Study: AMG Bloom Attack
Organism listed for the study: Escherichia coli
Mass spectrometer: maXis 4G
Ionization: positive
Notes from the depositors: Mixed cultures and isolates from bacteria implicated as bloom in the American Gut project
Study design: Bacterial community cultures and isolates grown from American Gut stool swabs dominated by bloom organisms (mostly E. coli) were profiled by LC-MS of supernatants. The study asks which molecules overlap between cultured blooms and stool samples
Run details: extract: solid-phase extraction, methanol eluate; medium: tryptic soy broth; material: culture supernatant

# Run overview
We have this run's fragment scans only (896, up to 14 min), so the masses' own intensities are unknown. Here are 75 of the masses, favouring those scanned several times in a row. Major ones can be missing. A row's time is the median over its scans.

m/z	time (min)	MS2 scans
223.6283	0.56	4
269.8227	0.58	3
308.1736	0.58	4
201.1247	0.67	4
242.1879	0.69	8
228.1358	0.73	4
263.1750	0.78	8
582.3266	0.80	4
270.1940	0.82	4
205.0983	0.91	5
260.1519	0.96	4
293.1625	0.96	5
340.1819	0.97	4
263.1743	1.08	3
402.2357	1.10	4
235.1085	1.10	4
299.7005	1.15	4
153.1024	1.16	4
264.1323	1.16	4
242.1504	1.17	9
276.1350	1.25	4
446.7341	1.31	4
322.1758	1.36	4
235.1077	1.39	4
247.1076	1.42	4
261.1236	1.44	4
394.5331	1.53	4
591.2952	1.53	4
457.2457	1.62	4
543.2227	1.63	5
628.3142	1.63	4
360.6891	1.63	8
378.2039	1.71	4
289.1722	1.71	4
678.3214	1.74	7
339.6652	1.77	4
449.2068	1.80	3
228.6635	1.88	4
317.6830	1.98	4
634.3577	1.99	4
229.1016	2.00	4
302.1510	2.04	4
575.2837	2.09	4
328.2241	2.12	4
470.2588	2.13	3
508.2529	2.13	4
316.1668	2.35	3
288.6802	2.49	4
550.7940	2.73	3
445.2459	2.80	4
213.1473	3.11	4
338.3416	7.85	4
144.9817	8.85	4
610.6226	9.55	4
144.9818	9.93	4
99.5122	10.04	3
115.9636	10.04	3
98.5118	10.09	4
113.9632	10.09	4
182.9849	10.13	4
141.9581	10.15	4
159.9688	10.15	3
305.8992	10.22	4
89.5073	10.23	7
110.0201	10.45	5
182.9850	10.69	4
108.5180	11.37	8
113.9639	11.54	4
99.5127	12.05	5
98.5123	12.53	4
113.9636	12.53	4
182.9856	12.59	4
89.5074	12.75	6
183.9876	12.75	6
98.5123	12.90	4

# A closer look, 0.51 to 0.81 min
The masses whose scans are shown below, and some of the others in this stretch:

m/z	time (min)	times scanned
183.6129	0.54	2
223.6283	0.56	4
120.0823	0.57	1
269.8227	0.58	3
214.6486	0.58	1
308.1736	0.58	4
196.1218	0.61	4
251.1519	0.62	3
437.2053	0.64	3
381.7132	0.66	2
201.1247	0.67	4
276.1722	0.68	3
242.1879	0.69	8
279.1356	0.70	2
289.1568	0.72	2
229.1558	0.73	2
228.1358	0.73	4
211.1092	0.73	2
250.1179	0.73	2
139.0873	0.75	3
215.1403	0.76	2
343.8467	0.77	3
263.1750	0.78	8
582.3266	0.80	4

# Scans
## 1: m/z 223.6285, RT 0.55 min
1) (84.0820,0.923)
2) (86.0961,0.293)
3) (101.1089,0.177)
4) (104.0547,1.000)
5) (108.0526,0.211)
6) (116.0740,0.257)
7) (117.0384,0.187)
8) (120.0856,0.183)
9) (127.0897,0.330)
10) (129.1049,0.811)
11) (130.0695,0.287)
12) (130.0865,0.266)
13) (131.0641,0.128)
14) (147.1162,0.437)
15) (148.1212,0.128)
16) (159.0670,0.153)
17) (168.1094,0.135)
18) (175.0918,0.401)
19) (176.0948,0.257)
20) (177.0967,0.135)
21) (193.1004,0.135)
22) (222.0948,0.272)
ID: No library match. No confident formula.

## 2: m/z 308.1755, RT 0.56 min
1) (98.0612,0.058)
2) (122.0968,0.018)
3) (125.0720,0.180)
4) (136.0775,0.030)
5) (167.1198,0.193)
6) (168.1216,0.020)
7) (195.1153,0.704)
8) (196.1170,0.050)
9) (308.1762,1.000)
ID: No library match. No confident formula. Low-mass fragments fit 125.0720 C6H9N2O+, 98.0612 C5H8NO+.

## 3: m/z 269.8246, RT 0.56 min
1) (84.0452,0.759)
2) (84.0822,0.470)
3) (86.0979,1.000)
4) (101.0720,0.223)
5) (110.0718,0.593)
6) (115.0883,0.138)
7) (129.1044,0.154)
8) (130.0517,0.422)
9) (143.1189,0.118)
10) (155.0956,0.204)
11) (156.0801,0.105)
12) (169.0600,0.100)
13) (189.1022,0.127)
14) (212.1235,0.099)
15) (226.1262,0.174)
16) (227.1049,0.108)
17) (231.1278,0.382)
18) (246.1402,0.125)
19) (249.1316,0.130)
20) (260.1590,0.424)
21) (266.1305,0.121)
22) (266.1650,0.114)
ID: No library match. No confident formula.

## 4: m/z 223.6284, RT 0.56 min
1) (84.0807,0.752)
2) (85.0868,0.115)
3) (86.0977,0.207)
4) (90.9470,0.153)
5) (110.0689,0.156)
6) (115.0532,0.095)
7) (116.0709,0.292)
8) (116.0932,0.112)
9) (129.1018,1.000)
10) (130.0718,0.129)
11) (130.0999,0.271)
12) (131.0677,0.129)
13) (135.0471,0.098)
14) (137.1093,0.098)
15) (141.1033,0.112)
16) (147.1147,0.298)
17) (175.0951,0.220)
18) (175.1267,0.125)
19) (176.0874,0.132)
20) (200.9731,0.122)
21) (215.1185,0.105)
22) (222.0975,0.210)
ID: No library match. No confident formula.

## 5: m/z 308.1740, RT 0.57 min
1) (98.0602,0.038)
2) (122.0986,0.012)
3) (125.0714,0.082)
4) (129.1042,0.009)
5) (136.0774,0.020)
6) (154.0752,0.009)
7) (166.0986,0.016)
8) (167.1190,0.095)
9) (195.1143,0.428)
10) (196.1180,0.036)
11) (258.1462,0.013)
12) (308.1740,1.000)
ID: C14H22N5O3+; most likely C14H21N5O3 as [M+H]+. No structure assigned.
Peak formulas, by exact mass:
- 98.0602 C5H8NO+
- 125.0714 C6H9N2O+
- 167.1190 C9H15N2O+
- 195.1143 C10H15N2O2+
- 308.1740 C14H22N5O3+ (precursor)

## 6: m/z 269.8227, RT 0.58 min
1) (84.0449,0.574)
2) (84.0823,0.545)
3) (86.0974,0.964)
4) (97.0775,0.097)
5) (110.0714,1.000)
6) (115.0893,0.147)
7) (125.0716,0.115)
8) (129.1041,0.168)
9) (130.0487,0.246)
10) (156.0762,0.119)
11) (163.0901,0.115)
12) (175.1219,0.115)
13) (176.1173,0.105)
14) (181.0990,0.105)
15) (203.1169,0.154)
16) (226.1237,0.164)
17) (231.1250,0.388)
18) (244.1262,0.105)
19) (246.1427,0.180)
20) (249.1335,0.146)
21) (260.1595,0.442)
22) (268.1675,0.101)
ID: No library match. No confident formula.

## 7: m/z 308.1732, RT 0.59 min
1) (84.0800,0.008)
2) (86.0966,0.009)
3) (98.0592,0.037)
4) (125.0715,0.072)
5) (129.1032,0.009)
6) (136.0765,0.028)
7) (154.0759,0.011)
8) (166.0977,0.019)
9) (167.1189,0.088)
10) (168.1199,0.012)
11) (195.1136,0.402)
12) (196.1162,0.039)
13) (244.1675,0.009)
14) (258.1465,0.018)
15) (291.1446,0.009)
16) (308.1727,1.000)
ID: C14H22N5O3+; most likely C14H21N5O3 as [M+H]+. No structure assigned.
Peak formulas, by exact mass:
- 98.0592 C5H8NO+
- 125.0715 C6H9N2O+
- 136.0765 C8H10NO+
- 166.0977 C8H12N3O+
- 167.1189 C9H15N2O+
- 195.1136 C10H15N2O2+
- 308.1727 C14H22N5O3+ (precursor)

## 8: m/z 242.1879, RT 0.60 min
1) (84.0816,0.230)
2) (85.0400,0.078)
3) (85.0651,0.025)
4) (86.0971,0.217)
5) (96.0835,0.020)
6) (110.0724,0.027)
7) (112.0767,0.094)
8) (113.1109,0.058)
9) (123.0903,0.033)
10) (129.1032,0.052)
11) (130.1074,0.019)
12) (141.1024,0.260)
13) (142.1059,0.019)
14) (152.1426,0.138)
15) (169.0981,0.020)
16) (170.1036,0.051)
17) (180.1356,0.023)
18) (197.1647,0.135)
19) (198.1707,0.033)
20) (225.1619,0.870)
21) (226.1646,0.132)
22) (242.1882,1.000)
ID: C12H24N3O2+; most likely C12H23N3O2 as [M+H]+. No structure assigned.
Peak formulas, by exact mass:
- 84.0816 C5H10N+
- 85.0400 C3H5N2O+
- 86.0971 C5H12N+
- 112.0767 C6H10NO+
- 129.1032 C6H13N2O+
- 141.1024 C7H13N2O+
- 152.1426 C10H18N+
- 197.1647 C11H21N2O+
- 242.1882 C12H24N3O2+ (precursor)
Ranked candidates for C12H23N3O2 [M+H]+:
- 3-(4-aminobutyl)-6-(2-methylpropyl)piperazine-2,5-dione, CC(C)CC1NC(=O)C(CCCCN)NC1=O 40%
- 3-(4-aminobutyl)-6-[(2S)-butan-2-yl]piperazine-2,5-dione, CCC(C)C1NC(=O)C(CCCCN)NC1=O (in silico) 10%
- not listed 50%

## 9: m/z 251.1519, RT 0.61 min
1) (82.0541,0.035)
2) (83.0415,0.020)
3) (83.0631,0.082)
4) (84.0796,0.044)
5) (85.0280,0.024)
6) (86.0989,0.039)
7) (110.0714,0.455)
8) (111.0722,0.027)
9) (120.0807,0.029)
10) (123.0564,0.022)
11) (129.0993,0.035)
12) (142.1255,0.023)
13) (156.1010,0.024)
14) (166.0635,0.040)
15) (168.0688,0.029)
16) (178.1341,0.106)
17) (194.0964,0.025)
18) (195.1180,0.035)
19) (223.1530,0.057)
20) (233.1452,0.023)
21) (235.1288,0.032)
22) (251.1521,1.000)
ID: Best ion formula, uncertain: C12H19N4O2+. Likely class: Carboxylic acids and derivatives.
Peak formulas, by exact mass:
- 84.0796 C5H10N+
- 85.0280 C4H5O2+
- 110.0714 C5H8N3+
- 120.0807 C8H10N+
- 123.0564 C6H7N2O+
- 156.1010 C8H14NO2+
- 178.1341 C10H16N3+
- 223.1530 C11H19N4O+
- 251.1521 C12H19N4O2+ (precursor)
Ranked candidates for C12H18N4O2 [M+H]+:
- Cyclo(histidyl-leucyl), CC(C)CC1NC(=O)C(Cc2cnc[nH]2)NC1=O 38%
- not listed 62%

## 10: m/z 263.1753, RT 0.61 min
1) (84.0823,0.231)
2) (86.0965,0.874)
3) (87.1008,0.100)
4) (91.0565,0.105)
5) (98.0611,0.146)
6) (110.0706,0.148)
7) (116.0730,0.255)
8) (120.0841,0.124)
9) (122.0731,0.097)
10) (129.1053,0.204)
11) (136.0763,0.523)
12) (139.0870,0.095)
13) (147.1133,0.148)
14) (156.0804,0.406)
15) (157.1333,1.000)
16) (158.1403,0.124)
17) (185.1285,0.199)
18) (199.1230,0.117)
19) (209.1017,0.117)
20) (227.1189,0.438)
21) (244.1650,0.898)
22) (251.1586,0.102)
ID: Best ion formula, uncertain: C15H23N2O2+.
Peak formulas, by exact mass:
- 86.0965 C5H12N+
- 98.0611 C5H8NO+
- 136.0763 C8H10NO+
- 139.0870 C7H11N2O+
- 147.1133 C6H15N2O2+
- 157.1333 C8H17N2O+
- 185.1285 C9H17N2O2+
- 199.1230 C13H15N2+
Ranked candidates for C15H22N2O2 [M+H]+:
- N1-acetyl-N7-phenylacetyl cadaverine, CC(=O)NCCCCCNC(=O)Cc1ccccc1 7%
- 2-acetamido-N-benzyl-4-methylpentanamide, CC(=O)NC(CC(C)C)C(=O)NCc1ccccc1 3%
- not listed 90%

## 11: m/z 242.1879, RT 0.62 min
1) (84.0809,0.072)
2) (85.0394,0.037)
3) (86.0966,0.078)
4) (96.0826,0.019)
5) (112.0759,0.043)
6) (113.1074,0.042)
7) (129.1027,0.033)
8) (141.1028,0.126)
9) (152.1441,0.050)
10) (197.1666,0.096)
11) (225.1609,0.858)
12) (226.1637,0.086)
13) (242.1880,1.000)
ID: C12H24N3O2+; most likely C12H23N3O2 as [M+H]+. No structure assigned.
Peak formulas, by exact mass:
- 84.0809 C5H10N+
- 85.0394 C3H5N2O+
- 86.0966 C5H12N+
- 112.0759 C6H10NO+
- 113.1074 C6H13N2+
- 141.1028 C7H13N2O+
- 152.1441 C10H18N+
- 225.1609 C12H21N2O2+
- 242.1880 C12H24N3O2+ (precursor)
Ranked candidates for C12H23N3O2 [M+H]+:
- 3-(4-aminobutyl)-6-(2-methylpropyl)piperazine-2,5-dione, CC(C)CC1NC(=O)C(CCCCN)NC1=O 40%
- 3-(4-aminobutyl)-6-[(2S)-butan-2-yl]piperazine-2,5-dione, CCC(C)C1NC(=O)C(CCCCN)NC1=O (in silico) 10%
- not listed 50%

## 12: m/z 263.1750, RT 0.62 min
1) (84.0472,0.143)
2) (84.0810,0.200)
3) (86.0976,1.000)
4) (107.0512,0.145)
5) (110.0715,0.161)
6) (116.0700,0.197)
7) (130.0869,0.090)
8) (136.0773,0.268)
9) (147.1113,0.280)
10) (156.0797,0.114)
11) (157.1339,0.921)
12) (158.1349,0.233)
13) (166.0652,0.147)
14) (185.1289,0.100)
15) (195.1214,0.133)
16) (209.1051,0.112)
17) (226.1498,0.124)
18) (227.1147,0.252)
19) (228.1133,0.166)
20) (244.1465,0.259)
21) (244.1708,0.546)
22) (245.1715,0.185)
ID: Best ion formula, uncertain: C15H23N2O2+.

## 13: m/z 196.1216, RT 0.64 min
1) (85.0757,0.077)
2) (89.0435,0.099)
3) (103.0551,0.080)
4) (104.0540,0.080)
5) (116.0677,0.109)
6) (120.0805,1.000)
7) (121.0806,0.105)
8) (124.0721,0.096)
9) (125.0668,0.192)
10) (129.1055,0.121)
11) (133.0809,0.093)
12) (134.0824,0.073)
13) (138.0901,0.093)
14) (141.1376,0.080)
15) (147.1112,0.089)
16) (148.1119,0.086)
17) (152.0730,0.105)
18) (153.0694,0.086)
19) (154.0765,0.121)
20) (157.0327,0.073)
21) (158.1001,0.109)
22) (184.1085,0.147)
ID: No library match. No confident formula. Low-mass fragments fit 148.1119 C10H14N+.

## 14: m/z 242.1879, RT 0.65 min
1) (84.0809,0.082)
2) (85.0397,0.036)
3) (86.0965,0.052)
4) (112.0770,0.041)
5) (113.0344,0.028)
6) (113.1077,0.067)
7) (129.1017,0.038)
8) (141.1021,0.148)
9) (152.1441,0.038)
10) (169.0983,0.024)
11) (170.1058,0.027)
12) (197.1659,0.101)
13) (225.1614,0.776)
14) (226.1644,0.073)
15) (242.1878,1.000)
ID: C12H24N3O2+; most likely C12H23N3O2 as [M+H]+. No structure assigned.
Peak formulas, by exact mass:
- 84.0809 C5H10N+
- 85.0397 C3H5N2O+
- 86.0965 C5H12N+
- 112.0770 C6H10NO+
- 113.1077 C6H13N2+
- 129.1017 C6H13N2O+
- 141.1021 C7H13N2O+
- 152.1441 C10H18N+
- 197.1659 C11H21N2O+
- 225.1614 C12H21N2O2+
- 242.1878 C12H24N3O2+ (precursor)
Ranked candidates for C12H23N3O2 [M+H]+:
- 3-(4-aminobutyl)-6-(2-methylpropyl)piperazine-2,5-dione, CC(C)CC1NC(=O)C(CCCCN)NC1=O 40%
- 3-(4-aminobutyl)-6-[(2S)-butan-2-yl]piperazine-2,5-dione, CCC(C)C1NC(=O)C(CCCCN)NC1=O (in silico) 10%
- not listed 50%

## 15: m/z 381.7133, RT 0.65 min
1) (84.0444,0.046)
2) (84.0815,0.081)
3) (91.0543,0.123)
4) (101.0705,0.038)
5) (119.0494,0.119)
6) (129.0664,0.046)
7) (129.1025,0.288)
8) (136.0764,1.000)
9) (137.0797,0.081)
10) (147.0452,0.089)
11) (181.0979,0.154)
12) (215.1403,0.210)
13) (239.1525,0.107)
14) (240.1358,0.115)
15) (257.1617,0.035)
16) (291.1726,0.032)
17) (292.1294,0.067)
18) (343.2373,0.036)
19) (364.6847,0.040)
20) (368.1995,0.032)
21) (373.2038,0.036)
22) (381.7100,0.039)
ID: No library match. No confident formula. Low-mass fragments fit 91.0543 C7H7+, 84.0815 C5H10N+.

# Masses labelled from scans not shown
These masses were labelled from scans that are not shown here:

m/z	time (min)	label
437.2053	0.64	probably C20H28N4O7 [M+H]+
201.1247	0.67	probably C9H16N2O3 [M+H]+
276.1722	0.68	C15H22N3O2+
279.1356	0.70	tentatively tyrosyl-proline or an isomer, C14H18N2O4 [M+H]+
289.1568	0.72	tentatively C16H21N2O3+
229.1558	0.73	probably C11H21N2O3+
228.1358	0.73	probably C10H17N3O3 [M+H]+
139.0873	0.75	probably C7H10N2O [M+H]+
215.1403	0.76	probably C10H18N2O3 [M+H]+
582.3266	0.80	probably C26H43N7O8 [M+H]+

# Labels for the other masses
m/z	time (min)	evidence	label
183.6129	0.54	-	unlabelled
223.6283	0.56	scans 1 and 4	unlabelled
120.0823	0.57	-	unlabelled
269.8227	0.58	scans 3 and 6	unlabelled
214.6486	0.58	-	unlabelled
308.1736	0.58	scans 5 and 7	probably C14H21N5O3 [M+H]+
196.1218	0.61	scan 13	unlabelled
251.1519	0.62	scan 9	tentatively C12H19N4O2+
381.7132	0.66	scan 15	unlabelled
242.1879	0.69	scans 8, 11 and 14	probably C12H23N3O2 [M+H]+
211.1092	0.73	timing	probably [M+H-NH3]+ of the molecule that gives 228.1358 (C10H17N3O3)
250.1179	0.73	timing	probably [M+Na]+ of the molecule that gives 228.1358 (C10H17N3O3)
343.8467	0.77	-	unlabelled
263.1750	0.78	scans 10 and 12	tentatively C15H23N2O2+

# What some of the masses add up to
- At 0.73 min, 3 masses probably come from one molecule, C10H17N3O3: 228.1358 [M+H]+, 250.1179 [M+Na]+ and 211.1092 [M+H-NH3]+.